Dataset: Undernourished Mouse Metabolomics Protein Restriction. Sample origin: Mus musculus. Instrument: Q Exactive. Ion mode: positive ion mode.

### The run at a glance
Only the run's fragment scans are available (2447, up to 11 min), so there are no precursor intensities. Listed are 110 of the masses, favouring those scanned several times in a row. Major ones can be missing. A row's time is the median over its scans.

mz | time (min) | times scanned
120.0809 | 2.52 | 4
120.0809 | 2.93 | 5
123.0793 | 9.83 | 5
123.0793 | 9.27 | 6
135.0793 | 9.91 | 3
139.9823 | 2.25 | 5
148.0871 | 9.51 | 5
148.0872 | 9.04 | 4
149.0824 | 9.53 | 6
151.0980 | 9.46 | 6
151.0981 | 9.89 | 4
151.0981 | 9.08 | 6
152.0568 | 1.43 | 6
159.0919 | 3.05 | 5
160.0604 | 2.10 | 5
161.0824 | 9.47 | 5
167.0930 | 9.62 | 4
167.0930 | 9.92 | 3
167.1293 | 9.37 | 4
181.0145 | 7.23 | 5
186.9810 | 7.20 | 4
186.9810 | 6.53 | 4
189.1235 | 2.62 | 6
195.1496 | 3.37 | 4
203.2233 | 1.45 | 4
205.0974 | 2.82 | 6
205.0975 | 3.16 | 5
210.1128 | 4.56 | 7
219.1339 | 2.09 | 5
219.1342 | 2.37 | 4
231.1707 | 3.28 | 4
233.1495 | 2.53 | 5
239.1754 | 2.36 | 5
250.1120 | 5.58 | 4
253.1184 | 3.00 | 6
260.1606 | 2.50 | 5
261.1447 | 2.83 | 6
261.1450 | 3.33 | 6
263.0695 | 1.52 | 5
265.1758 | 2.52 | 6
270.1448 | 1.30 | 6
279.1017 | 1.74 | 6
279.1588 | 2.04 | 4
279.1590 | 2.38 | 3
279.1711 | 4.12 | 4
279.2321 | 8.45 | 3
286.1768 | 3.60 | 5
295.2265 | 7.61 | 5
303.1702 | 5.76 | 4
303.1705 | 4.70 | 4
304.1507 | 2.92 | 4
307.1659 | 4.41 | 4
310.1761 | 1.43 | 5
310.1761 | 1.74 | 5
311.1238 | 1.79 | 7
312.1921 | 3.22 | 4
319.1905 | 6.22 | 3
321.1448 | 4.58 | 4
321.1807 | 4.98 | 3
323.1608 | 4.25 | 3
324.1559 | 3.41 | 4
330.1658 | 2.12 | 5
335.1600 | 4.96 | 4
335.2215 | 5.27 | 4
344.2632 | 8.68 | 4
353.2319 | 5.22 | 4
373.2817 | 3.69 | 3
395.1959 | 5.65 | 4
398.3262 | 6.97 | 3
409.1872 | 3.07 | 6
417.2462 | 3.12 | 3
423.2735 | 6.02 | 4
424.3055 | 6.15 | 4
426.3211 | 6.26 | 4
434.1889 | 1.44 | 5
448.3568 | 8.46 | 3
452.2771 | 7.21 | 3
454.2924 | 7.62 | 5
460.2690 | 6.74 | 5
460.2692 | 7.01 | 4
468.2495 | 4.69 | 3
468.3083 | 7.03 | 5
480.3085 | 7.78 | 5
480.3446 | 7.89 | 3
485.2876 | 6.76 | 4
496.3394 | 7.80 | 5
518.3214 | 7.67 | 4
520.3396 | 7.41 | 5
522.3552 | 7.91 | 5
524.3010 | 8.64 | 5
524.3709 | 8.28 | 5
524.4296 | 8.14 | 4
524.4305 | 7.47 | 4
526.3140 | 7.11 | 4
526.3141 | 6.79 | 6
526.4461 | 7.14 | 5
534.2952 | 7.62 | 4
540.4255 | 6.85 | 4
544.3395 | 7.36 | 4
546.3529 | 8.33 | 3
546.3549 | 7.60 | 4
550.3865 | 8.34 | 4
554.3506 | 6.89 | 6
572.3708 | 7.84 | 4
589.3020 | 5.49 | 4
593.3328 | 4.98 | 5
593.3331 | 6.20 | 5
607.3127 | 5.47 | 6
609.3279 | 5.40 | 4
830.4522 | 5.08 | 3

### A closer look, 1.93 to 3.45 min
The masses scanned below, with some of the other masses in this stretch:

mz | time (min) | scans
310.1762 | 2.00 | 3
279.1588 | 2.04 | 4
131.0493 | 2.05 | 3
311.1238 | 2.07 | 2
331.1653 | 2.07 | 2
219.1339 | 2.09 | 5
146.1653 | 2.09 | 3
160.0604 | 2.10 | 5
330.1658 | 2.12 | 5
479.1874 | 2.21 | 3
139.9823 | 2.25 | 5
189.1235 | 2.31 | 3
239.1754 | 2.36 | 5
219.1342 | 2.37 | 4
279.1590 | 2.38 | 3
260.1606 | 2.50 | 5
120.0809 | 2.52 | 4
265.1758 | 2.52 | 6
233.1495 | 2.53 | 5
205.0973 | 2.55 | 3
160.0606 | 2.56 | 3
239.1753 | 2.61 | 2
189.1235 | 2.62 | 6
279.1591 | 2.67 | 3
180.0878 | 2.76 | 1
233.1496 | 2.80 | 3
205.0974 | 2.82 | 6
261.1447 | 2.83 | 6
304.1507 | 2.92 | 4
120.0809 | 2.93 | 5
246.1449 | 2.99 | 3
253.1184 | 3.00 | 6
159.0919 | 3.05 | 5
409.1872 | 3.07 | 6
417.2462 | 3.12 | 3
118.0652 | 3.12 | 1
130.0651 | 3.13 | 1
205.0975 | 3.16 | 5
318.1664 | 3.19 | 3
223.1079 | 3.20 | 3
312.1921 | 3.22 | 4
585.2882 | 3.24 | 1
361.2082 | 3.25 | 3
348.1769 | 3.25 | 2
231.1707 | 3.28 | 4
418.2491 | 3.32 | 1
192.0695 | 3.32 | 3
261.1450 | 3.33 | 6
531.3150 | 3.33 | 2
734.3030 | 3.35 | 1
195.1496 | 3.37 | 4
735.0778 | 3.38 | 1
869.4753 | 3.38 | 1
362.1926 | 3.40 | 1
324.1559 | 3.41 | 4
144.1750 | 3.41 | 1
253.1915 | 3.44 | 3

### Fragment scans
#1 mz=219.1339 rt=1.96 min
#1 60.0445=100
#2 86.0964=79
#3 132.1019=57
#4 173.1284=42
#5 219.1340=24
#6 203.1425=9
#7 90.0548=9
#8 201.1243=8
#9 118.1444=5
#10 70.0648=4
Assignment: C9H18N2O4, seen as [M+H]+. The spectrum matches Serylleucine, CC(C)CC(NC(=O)C(N)CO)C(=O)O (MSI level 2). No standard was run, so an isomer is possible. Belongs to Organic acids and derivatives / Carboxylic acids and derivatives.
Peaks:
- 219.1340 precursor
- 173.1284 C8H17N2O2+ (CH2O2 lost)
- 132.1019 C6H14NO2+ (C3H5NO2 lost)
- 90.0548 C3H8NO2+
- 86.0964 C5H12N+
- 70.0648 C4H8N+
- 60.0445 C2H6NO+

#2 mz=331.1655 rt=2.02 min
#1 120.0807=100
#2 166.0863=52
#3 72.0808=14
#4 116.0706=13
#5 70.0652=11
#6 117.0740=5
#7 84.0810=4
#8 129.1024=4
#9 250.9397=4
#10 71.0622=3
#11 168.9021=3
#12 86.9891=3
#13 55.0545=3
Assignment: The ion is C18H23N2O4+. (p = 1.00). Class: Carboxylic acids and derivatives.
Peaks:
- 166.0863 C9H12NO2+
- 129.1024 C6H13N2O+
- 120.0807 C8H10N+
- 116.0706 C5H10NO2+
- 84.0810 C5H10N+
- 72.0808 C4H10N+
- 70.0652 C4H8N+

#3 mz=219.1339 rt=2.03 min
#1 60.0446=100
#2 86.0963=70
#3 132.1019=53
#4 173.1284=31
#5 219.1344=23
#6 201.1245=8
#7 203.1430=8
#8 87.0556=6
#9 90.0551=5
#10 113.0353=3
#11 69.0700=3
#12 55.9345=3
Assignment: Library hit: Serylleucine; C9H18N2O4; [M+H]+; CC(C)CC(NC(=O)C(N)CO)C(=O)O. A positional isomer or stereoisomer could give the same spectrum. Class: Organic acids and derivatives > Carboxylic acids and derivatives.
Peaks:
- 219.1344 precursor
- 173.1284 C8H17N2O2+ (CH2O2 lost)
- 132.1019 C6H14NO2+ (C3H5NO2 lost)
- 90.0551 C3H8NO2+
- 87.0556 C3H7N2O+
- 86.0963 C5H12N+
- 60.0446 C2H6NO+

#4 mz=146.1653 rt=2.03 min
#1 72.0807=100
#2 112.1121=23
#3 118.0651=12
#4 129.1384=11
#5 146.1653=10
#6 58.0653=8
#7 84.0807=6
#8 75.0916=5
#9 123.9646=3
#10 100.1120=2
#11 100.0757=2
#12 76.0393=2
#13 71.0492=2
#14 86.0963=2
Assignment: C7H19N3, seen as [M+H]+. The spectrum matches spermidine, NCCCCNCCCN (MSI level 2). A positional isomer or stereoisomer could give the same spectrum. (Organonitrogen compounds).
Peaks:
- 146.1653 precursor
- 129.1384 C7H17N2+ (NH3 lost)
- 75.0916 C3H11N2+ (C4H9N lost)
- 72.0807 C4H10N+ (piece *CCCCN)
- 58.0653 C3H8N+ (C4H12N2 lost)

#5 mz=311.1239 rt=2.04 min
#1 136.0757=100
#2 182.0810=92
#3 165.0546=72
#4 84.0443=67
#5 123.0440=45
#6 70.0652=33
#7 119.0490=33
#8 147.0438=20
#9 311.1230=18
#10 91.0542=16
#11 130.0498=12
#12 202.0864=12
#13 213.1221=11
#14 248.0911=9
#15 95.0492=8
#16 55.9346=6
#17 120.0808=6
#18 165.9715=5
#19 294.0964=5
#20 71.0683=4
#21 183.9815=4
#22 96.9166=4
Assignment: C14H18N2O6, seen as [M+H]+. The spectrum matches Glutamyltyrosine, NC(CCC(=O)NC(Cc1ccc(O)cc1)C(=O)O)C(=O)O (MSI level 2). Compound class: Organic acids and derivatives > Carboxylic acids and derivatives.
Peaks:
- 311.1230 precursor
- 294.0964 C14H16NO6+ (NH3 lost)
- 248.0911 C13H14NO4+ (CH5NO2 lost)
- 202.0864 C12H12NO2+
- 182.0810 C9H12NO3+ (piece *NC(Cc1ccc(O)cc1)C(=O)O)
- 165.0546 C9H9O3+ (piece *C(Cc1ccc(O)cc1)C(=O)O)
- 147.0438 C9H7O2+
- 136.0757 C8H10NO+ tyrosine immonium
- 130.0498 C5H8NO3+ (piece *C(=O)CCC(N)C(=O)O)
- 123.0440 C7H7O2+
- 119.0490 C8H7O+
- 95.0492 C6H7O+ (piece *c1ccc(O)cc1)
- 91.0542 C7H7+ benzyl/tropylium
- 84.0443 C4H6NO+

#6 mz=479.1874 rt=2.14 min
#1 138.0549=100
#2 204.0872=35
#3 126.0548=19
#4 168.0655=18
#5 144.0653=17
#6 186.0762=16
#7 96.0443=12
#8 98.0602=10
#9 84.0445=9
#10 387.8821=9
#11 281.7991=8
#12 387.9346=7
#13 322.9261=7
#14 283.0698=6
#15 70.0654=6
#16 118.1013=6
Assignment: [M+H-H2O]+ of C19H32N2O13; probably (NAG)(NAM)-None, CC(=O)NC1C(OC2C(CO)OC(O)C(NC(C)=O)C2OC(C)C(=O)O)OC(CO)C(O)C1O or a near isomer. (p = 0.80). Class: Organooxygen compounds.
Structure candidates, most likely first:
- (NAG)(NAM)-None, CC(=O)NC1C(OC2C(CO)OC(O)C(NC(C)=O)C2OC(C)C(=O)O)OC(CO)C(O)C1O as [M+H-H2O]+ (0.47)
- (NAG)(anNAM)-None, CC(=O)NC1C(OC2C3COC(O3)C(NC(C)=O)C2OC(C)C(=O)O)OC(CO)C(O)C1O as [M+H]+ (0.07)
- beta-MurNAc-(1->4)-GlcpNAc, CC(=O)NC1C(O)OC(CO)C(OC2OC(CO)C(O)C(OC(C)C(=O)O)C2NC(C)=O)C1O as [M+H-H2O]+ (0.07)
- CC(=O)NC1C(OC(=O)C(C)OC2C(O)C(CO)OC(O)C2NC(C)=O)OC(CO)C(O)C1O as [M+H-H2O]+ (0.03)
- something else (0.36)
Peaks:
- 204.0872 C8H14NO5+
- 186.0762 C8H12NO4+
- 168.0655 C8H10NO3+
- 144.0653 C6H10NO3+
- 138.0549 C7H8NO2+
- 126.0548 C6H8NO2+
- 98.0602 C5H8NO+
- 96.0443 C5H6NO+
- 84.0445 C4H6NO+
- 70.0654 C4H8N+

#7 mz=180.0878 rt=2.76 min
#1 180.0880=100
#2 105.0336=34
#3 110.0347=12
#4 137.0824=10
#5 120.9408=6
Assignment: Ion C7H10N5O+, likely [M+H]+ of C7H9N5O; structure open.

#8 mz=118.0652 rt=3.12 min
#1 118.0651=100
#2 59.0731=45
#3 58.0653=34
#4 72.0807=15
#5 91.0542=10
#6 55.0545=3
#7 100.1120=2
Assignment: The ion is C8H8N+.

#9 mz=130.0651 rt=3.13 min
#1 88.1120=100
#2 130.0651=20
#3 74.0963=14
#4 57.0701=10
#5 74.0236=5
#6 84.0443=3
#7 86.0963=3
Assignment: Ion formula probably C9H8N+. May be an in-source fragment.

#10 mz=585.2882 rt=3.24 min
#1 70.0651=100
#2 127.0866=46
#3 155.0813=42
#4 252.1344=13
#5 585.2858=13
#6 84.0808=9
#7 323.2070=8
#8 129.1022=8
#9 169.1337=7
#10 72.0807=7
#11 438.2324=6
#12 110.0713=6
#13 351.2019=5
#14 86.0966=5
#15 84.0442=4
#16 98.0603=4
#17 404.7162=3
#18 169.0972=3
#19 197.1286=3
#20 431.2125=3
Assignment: Ion C25H41N6O10+, likely [M+H]+ of C25H40N6O10; structure open. (p = 0.96). Class: Polypeptides.
Structure candidates for C25H40N6O10 [M+H]+, most likely first:
- CC(C)C(NC(=O)C1CCCN1C(=O)C1CCCN1C(=O)CN)C(=O)NC(CO)C(=O)NC(CCC(=O)O)C(=O)O (in silico) (0.21)
- something else (0.79)
Peaks:
- 585.2858 precursor
- 252.1344 C12H18N3O3+
- 169.1337 C9H17N2O+
- 155.0813 C7H11N2O2+
- 129.1022 C6H13N2O+
- 127.0866 C6H11N2O+
- 110.0713 C5H8N3+
- 86.0966 C5H12N+
- 84.0808 C5H10N+
- 84.0442 C4H6NO+
- 72.0807 C4H10N+
- 70.0651 C4H8N+

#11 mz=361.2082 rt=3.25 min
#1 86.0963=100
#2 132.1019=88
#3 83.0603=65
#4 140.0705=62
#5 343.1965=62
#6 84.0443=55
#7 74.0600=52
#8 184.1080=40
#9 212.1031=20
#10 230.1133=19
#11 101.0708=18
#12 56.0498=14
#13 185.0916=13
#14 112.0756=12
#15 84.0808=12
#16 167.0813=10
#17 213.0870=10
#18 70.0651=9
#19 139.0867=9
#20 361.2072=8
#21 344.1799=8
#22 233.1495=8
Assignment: [M+H]+ of C15H28N4O6; a weak lead is Gln-Thr-Leu, CC(C)CC(NC(=O)C(NC(=O)C(N)CCC(N)=O)C(C)O)C(=O)O or something close to it. (p = 0.52).
Structure candidates for C15H28N4O6 [M+H]+, most likely first:
- Gln-Thr-Leu, CC(C)CC(NC(=O)C(NC(=O)C(N)CCC(N)=O)C(C)O)C(=O)O (0.30)
- Gln-Thr-Ile, CCC(C)C(NC(=O)C(NC(=O)C(N)CCC(N)=O)C(C)O)C(=O)O (0.11)
- something else (0.59)
Peaks:
- 361.2072 precursor
- 344.1799 C15H26N3O6+ (NH3 lost)
- 343.1965 C15H27N4O5+ (H2O lost)
- 233.1495 C10H21N2O4+
- 230.1133 C9H16N3O4+
- 213.0870 C9H13N2O4+
- 212.1031 C9H14N3O3+
- 185.0916 C8H13N2O3+
- 184.1080 C8H14N3O2+
- 167.0813 C8H11N2O2+
- 140.0705 C7H10NO2+
- 139.0867 C7H11N2O+
- 132.1019 C6H14NO2+
- 112.0756 C6H10NO+
- 101.0708 C4H9N2O+
- 86.0963 C5H12N+
- 84.0808 C5H10N+
- 84.0443 C4H6NO+
- 83.0603 C4H7N2+
- 74.0600 C3H8NO+
- 70.0651 C4H8N+
- 56.0498 C3H6N+

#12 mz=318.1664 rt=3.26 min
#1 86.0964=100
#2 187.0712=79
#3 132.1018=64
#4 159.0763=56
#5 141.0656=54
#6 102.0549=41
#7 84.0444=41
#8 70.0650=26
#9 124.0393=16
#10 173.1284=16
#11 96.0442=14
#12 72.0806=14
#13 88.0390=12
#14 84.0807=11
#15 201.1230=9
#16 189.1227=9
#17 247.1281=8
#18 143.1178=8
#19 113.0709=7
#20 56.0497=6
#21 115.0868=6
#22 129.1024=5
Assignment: [M+H]+ of C13H23N3O6; a weak lead is Gly-Glu-Leu, CC(C)CC(NC(=O)C(CCC(=O)O)NC(=O)CN)C(=O)O or something close to it. (p = 0.51). Class: Carboxylic acids and derivatives.
Structure candidates for C13H23N3O6 [M+H]+, most likely first:
- Gly-Glu-Leu, CC(C)CC(NC(=O)C(CCC(=O)O)NC(=O)CN)C(=O)O (0.33)
- Gly-Glu-Ile, CCC(C)C(NC(=O)C(CCC(=O)O)NC(=O)CN)C(=O)O (0.09)
- something else (0.58)
Peaks:
- 247.1281 C10H19N2O5+ (C3H5NO lost)
- 201.1230 C9H17N2O3+
- 189.1227 C8H17N2O3+
- 187.0712 C7H11N2O4+
- 173.1284 C8H17N2O2+
- 159.0763 C6H11N2O3+
- 143.1178 C7H15N2O+
- 141.0656 C6H9N2O2+
- 132.1018 C6H14NO2+
- 129.1024 C6H13N2O+
- 124.0393 C6H6NO2+
- 115.0868 C5H11N2O+
- 113.0709 C5H9N2O+
- 102.0549 C4H8NO2+
- 96.0442 C5H6NO+
- 88.0390 C3H6NO2+
- 86.0964 C5H12N+
- 84.0807 C5H10N+
- 84.0444 C4H6NO+
- 72.0806 C4H10N+
- 70.0650 C4H8N+
- 56.0497 C3H6N+

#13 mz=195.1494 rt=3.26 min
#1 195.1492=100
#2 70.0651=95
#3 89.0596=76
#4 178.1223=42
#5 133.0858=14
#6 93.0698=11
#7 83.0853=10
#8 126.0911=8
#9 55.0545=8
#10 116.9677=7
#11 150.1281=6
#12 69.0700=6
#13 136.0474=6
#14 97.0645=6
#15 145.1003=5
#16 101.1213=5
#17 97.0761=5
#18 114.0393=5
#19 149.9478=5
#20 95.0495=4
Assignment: The ion is C11H19N2O+. (p = 0.99).
Structure candidates for C11H18N2O [M+H]+, most likely first:
- 2-amino-N-but-3-ynylcyclohexane-1-carboxamide, C#CCCNC(=O)C1CCCCC1N (0.07)
- 3-amino-N-but-3-ynylcyclohexane-1-carboxamide, C#CCCNC(=O)C1CCCC(N)C1 (0.05)
- something else (0.88)
Peaks:
- 195.1492 precursor
- 178.1223 C11H16NO+ (NH3 lost)
- 150.1281 C10H16N+ (CH3NO lost)
- 126.0911 C7H12NO+ (C4H7N lost)
- 97.0761 C5H9N2+ (C6H10O lost)
- 97.0645 C6H9O+ (C5H10N2 lost)
- 95.0495 C6H7O+
- 93.0698 C7H9+
- 83.0853 C6H11+
- 70.0651 C4H8N+
- 69.0700 C5H9+
- 55.0545 C4H7+

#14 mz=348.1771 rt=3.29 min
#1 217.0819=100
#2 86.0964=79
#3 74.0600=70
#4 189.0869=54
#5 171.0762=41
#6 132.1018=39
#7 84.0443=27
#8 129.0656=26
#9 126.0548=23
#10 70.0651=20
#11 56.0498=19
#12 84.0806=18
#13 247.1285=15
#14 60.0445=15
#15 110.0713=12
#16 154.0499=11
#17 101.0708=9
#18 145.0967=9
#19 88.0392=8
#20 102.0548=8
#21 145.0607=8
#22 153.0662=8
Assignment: [M+H]+ of C14H25N3O7; a weak lead is Thr-Asp-Ile, CCC(C)C(NC(=O)C(CC(=O)O)NC(=O)C(N)C(C)O)C(=O)O or something close to it. (p = 0.52). Class: Polypeptides.
Structure candidates for C14H25N3O7 [M+H]+, most likely first:
- Thr-Asp-Ile, CCC(C)C(NC(=O)C(CC(=O)O)NC(=O)C(N)C(C)O)C(=O)O (0.29)
- Thr-Asp-Leu, CC(C)CC(NC(=O)C(CC(=O)O)NC(=O)C(N)C(C)O)C(=O)O (0.10)
- something else (0.61)
Peaks:
- 247.1285 C10H19N2O5+
- 217.0819 C8H13N2O5+
- 189.0869 C7H13N2O4+
- 171.0762 C7H11N2O3+
- 154.0499 C7H8NO3+
- 153.0662 C7H9N2O2+
- 145.0967 C6H13N2O2+
- 145.0607 C5H9N2O3+
- 132.1018 C6H14NO2+
- 129.0656 C5H9N2O2+
- 126.0548 C6H8NO2+
- 110.0713 C5H8N3+
- 102.0548 C4H8NO2+
- 101.0708 C4H9N2O+
- 88.0392 C3H6NO2+
- 86.0964 C5H12N+
- 84.0806 C5H10N+
- 84.0443 C4H6NO+
- 74.0600 C3H8NO+
- 70.0651 C4H8N+
- 60.0445 C2H6NO+
- 56.0498 C3H6N+

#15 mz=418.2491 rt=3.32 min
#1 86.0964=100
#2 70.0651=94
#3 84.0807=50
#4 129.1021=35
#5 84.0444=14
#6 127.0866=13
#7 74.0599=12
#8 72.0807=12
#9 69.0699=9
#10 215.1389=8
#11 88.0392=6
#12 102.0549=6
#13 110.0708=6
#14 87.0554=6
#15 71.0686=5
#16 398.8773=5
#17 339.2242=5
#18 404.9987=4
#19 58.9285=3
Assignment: Ion C17H33N6O6+, likely [M+H]+ of C17H32N6O6; structure open. The selected precursor is its M+1 isotope peak. (p = 0.74)

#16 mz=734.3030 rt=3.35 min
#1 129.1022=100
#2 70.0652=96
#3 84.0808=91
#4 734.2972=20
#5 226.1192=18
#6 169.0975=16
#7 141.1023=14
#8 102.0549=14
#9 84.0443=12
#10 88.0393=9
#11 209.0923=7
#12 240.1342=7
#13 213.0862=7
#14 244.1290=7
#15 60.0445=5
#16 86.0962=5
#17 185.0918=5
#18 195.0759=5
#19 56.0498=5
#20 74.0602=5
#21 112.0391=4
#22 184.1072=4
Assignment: Ion C29H48N7O13S+, likely [M+H]+ of C29H47N7O13S; structure open. (p = 0.89). Class: Polypeptides.
Structure candidates for C29H47N7O13S [M+H]+, most likely first:
- CSCCC(NC(=O)C(CC(=O)O)NC(=O)C1CCCN1C(=O)C(CCC(=O)O)NC(=O)C(CCCCN)NC(=O)C(N)CC(=O)O)C(=O)O (in silico) (0.10)
- CSCCC(NC(=O)C(CC(=O)O)NC(=O)C1CCCN1C(=O)C(CCC(=O)O)NC(=O)C(CC(=O)O)NC(=O)C(N)CCCCN)C(=O)O (in silico) (0.04)
- something else (0.86)
Peaks:
- 734.2972 precursor
- 244.1290 C10H18N3O4+
- 240.1342 C11H18N3O3+
- 226.1192 C10H16N3O3+
- 213.0862 C9H13N2O4+
- 209.0923 C10H13N2O3+
- 195.0759 C9H11N2O3+
- 185.0918 C8H13N2O3+
- 169.0975 C8H13N2O2+
- 141.1023 C7H13N2O+
- 129.1022 C6H13N2O+
- 112.0391 C5H6NO2+
- 102.0549 C4H8NO2+
- 88.0393 C3H6NO2+
- 86.0962 C5H12N+
- 84.0808 C5H10N+
- 84.0443 C4H6NO+
- 74.0602 C3H8NO+
- 70.0652 C4H8N+
- 60.0445 C2H6NO+
- 56.0498 C3H6N+

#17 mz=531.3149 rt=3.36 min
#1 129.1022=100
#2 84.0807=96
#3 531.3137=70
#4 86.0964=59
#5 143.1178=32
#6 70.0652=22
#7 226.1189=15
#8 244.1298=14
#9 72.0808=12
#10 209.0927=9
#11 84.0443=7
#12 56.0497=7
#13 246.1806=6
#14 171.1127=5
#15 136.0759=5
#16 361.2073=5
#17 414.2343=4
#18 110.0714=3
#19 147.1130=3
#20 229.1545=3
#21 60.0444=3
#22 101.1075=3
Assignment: Ion C23H43N6O8+, likely [M+H]+ of C23H42N6O8; structure open. (p = 0.82). Class: Carboxylic acids and derivatives.
Structure candidates for C23H42N6O8 [M+H]+, most likely first:
- CC(C)CC(NC(=O)CN)C(=O)NC(CC(=O)O)C(=O)NC(CCCCN)C(=O)NC(C(=O)O)C(C)C (in silico) (0.15)
- something else (0.85)
Peaks:
- 531.3137 precursor
- 361.2073 C15H29N4O6+
- 246.1806 C11H24N3O3+
- 244.1298 C10H18N3O4+
- 226.1189 C10H16N3O3+
- 209.0927 C10H13N2O3+
- 171.1127 C8H15N2O2+
- 143.1178 C7H15N2O+
- 136.0759 C8H10NO+
- 129.1022 C6H13N2O+
- 86.0964 C5H12N+
- 84.0807 C5H10N+
- 84.0443 C4H6NO+
- 72.0808 C4H10N+
- 70.0652 C4H8N+
- 56.0497 C3H6N+

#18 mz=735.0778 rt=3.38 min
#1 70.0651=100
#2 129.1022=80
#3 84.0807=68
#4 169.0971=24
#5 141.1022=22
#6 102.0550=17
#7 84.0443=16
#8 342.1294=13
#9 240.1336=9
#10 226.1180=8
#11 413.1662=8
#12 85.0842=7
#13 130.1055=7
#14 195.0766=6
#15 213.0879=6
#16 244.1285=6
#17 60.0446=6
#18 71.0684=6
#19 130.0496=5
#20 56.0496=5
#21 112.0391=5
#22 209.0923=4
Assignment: Fragments with one fitting formula: 169.0971 C8H13N2O2+, 141.1022 C7H13N2O+, 130.0496 C5H8NO3+, 129.1022 C6H13N2O+, 102.0550 C4H8NO2+, 84.0807 C5H10N+, 84.0443 C4H6NO+, 70.0651 C4H8N+, 60.0446 C2H6NO+, 56.0496 C3H6N+. Commonly read as 84.0807 (lysine or pipecolate immonium), 84.0443 (glutamate or glutamine fragment), 70.0651 (proline immonium), though other structures fit.

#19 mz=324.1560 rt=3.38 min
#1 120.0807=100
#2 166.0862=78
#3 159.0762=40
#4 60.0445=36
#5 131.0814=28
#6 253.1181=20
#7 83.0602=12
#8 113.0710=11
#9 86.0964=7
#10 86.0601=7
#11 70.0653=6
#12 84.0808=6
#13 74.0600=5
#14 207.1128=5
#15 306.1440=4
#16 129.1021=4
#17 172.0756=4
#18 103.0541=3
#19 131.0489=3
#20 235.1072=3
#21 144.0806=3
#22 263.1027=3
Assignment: [M+H]+ of C15H21N3O5; probably Ala-Ser-Phe, CC(N)C(=O)NC(CO)C(=O)NC(Cc1ccccc1)C(=O)O or a near isomer. (p = 0.77). Class: Polypeptides.
Peaks:
- 306.1440 C15H20N3O4+ (H2O lost)
- 253.1181 C12H17N2O4+ (C3H5NO lost)
- 207.1128 C11H15N2O2+
- 166.0862 C9H12NO2+
- 159.0762 C6H11N2O3+
- 131.0814 C5H11N2O2+
- 129.1021 C6H13N2O+
- 120.0807 C8H10N+
- 113.0710 C5H9N2O+
- 86.0964 C5H12N+
- 86.0601 C4H8NO+
- 84.0808 C5H10N+
- 83.0602 C4H7N2+
- 74.0600 C3H8NO+
- 70.0653 C4H8N+
- 60.0445 C2H6NO+

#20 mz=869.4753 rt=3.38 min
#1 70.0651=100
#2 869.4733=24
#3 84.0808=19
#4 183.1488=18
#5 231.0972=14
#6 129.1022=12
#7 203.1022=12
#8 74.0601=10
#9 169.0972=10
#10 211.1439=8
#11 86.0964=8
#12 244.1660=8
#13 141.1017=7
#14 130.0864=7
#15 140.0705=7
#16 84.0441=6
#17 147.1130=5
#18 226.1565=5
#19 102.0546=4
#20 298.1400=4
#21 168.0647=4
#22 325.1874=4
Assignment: [M+H]+ of C38H64N10O13; a weak lead is CC(C)CC(NC(=O)C1CCCN1C(=O)C(C)NC(=O)C(CCC(=O)O)NC(=O)C(N)C(C)O)C(=O)NC(CC(N)=O)C(=O)N1CCCC1C(=O)NC(CCCCN)C(=O)O or something close to it. (p = 0.50). Class: Polypeptides.
Structure candidates for C38H64N10O13 [M+H]+, most likely first:
- CC(C)CC(NC(=O)C1CCCN1C(=O)C(C)NC(=O)C(CCC(=O)O)NC(=O)C(N)C(C)O)C(=O)NC(CC(N)=O)C(=O)N1CCCC1C(=O)NC(CCCCN)C(=O)O (0.35)
- CCC(C)C(NC(=O)C1CCCN1C(=O)C(C)NC(=O)C(CCC(=O)O)NC(=O)C(N)C(C)O)C(=O)NC(CC(N)=O)C(=O)N1CCCC1C(=O)NC(CCCCN)C(=O)O (in silico) (0.03)
- something else (0.62)
Peaks:
- 869.4733 precursor
- 244.1660 C11H22N3O3+
- 231.0972 C9H15N2O5+
- 211.1439 C11H19N2O2+
- 203.1022 C8H15N2O4+
- 183.1488 C10H19N2O+
- 169.0972 C8H13N2O2+
- 147.1130 C6H15N2O2+
- 141.1017 C7H13N2O+
- 140.0705 C7H10NO2+
- 130.0864 C6H12NO2+
- 129.1022 C6H13N2O+
- 102.0546 C4H8NO2+
- 86.0964 C5H12N+
- 84.0808 C5H10N+
- 84.0441 C4H6NO+
- 74.0601 C3H8NO+
- 70.0651 C4H8N+

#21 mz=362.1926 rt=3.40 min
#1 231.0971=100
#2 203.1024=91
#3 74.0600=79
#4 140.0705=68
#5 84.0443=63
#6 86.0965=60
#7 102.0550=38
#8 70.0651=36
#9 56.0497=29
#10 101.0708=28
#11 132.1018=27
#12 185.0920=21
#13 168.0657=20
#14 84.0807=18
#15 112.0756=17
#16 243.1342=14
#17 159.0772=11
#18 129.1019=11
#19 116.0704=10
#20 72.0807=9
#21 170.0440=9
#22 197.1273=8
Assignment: Ion C15H28N3O7+, likely [M+H]+ of C15H27N3O7; structure open. (p = 0.99). Class: Polypeptides.
Structure candidates for C15H27N3O7 [M+H]+, most likely first:
- Thr-Glu-Leu, CC(C)CC(NC(=O)C(CCC(=O)O)NC(=O)C(N)C(C)O)C(=O)O (0.25)
- Thr-Glu-Ile, CCC(C)C(NC(=O)C(CCC(=O)O)NC(=O)C(N)C(C)O)C(=O)O (0.09)
- something else (0.66)
Peaks:
- 243.1342 C11H19N2O4+
- 231.0971 C9H15N2O5+
- 203.1024 C8H15N2O4+
- 185.0920 C8H13N2O3+
- 170.0440 C7H8NO4+
- 168.0657 C8H10NO3+
- 159.0772 C6H11N2O3+
- 140.0705 C7H10NO2+
- 132.1018 C6H14NO2+
- 129.1019 C6H13N2O+
- 116.0704 C5H10NO2+
- 112.0756 C6H10NO+
- 102.0550 C4H8NO2+
- 101.0708 C4H9N2O+
- 86.0965 C5H12N+
- 84.0807 C5H10N+
- 84.0443 C4H6NO+
- 74.0600 C3H8NO+
- 72.0807 C4H10N+
- 70.0651 C4H8N+
- 56.0497 C3H6N+

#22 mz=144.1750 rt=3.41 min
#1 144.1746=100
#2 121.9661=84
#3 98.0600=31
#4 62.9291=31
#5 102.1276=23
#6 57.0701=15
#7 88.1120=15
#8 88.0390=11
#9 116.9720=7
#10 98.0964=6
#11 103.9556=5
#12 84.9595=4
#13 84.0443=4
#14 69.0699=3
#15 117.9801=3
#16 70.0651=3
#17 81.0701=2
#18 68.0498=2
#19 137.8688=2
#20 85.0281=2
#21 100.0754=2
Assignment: The ion is C9H22N+. This scan alone may not settle the call.

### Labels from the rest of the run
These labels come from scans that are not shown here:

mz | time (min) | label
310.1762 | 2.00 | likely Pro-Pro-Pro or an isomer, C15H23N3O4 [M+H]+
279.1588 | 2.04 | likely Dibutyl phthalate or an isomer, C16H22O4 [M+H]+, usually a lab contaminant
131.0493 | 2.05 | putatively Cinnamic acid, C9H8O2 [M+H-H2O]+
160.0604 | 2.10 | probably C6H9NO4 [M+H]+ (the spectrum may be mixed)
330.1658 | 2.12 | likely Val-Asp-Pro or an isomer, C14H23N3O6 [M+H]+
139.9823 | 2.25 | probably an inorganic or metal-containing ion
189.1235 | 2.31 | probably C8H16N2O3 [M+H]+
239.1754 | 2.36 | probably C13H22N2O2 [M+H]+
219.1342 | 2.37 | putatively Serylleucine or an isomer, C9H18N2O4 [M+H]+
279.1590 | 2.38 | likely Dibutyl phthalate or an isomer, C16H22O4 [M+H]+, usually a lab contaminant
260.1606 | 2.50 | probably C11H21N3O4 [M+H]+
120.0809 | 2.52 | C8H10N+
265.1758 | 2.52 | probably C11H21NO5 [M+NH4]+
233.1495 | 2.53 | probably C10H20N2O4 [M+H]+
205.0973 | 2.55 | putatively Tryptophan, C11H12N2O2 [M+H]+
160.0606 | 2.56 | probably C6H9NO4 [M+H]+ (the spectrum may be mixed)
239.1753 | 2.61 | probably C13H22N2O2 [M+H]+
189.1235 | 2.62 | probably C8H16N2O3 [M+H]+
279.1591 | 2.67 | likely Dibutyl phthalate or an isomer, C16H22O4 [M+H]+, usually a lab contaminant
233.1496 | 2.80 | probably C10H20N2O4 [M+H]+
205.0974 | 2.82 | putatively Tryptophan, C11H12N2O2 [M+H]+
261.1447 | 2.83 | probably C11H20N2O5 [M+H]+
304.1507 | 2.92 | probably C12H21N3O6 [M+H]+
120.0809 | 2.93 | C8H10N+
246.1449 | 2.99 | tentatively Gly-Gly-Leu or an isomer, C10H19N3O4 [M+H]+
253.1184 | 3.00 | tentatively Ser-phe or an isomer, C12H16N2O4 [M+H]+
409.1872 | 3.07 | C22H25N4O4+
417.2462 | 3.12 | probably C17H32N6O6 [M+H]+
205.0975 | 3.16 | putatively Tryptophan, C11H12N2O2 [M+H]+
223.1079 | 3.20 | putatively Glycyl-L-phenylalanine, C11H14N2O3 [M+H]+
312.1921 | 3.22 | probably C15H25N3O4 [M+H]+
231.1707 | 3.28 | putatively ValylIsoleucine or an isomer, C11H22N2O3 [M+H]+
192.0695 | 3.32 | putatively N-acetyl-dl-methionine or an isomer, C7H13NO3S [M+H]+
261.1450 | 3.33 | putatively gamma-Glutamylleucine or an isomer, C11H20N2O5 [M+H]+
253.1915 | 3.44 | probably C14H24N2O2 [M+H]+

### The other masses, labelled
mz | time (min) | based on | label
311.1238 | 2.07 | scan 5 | putatively Glutamyltyrosine, C14H18N2O6 [M+H]+
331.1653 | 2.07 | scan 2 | C18H23N2O4+
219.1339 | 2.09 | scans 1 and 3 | putatively Serylleucine or an isomer, C9H18N2O4 [M+H]+
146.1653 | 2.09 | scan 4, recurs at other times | putatively spermidine, C7H19N3 [M+H]+ (perhaps background, or a peak's tail)
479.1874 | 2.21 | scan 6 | likely (NAG)(NAM)-None or an isomer, C19H32N2O13 [M+H-H2O]+
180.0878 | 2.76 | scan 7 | probably C7H9N5O [M+H]+
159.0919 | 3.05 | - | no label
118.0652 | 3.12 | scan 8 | probably C8H8N+
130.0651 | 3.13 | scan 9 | tentatively C9H8N+
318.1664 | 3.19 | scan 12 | tentatively Gly-Glu-Leu or an isomer, C13H23N3O6 [M+H]+
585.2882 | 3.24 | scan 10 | probably C25H40N6O10 [M+H]+
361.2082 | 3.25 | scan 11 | tentatively Gln-Thr-Leu or an isomer, C15H28N4O6 [M+H]+
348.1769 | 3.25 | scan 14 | tentatively Thr-Asp-Ile or an isomer, C14H25N3O7 [M+H]+
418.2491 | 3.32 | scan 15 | perhaps an isotope peak of C17H33N6O6+
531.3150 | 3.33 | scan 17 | probably C23H42N6O8 [M+H]+
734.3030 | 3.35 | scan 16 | probably C29H47N7O13S [M+H]+
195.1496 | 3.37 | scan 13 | C11H19N2O+
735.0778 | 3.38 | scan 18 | no label
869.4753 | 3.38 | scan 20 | tentatively CC(C)CC(NC(=O)C1CCCN1C(=O)C(C)NC(=O)C(CCC(=O)O)NC(=O)C(N)C(C)O)C(=O)NC(CC(N)=O)C(=O)N1CCCC1C(=O)NC(CCCCN)C(=O)O or an isomer, C38H64N10O13 [M+H]+
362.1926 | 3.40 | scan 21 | probably C15H27N3O7 [M+H]+
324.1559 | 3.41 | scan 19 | likely Ala-Ser-Phe or an isomer, C15H21N3O5 [M+H]+
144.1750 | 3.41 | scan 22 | probably C9H22N+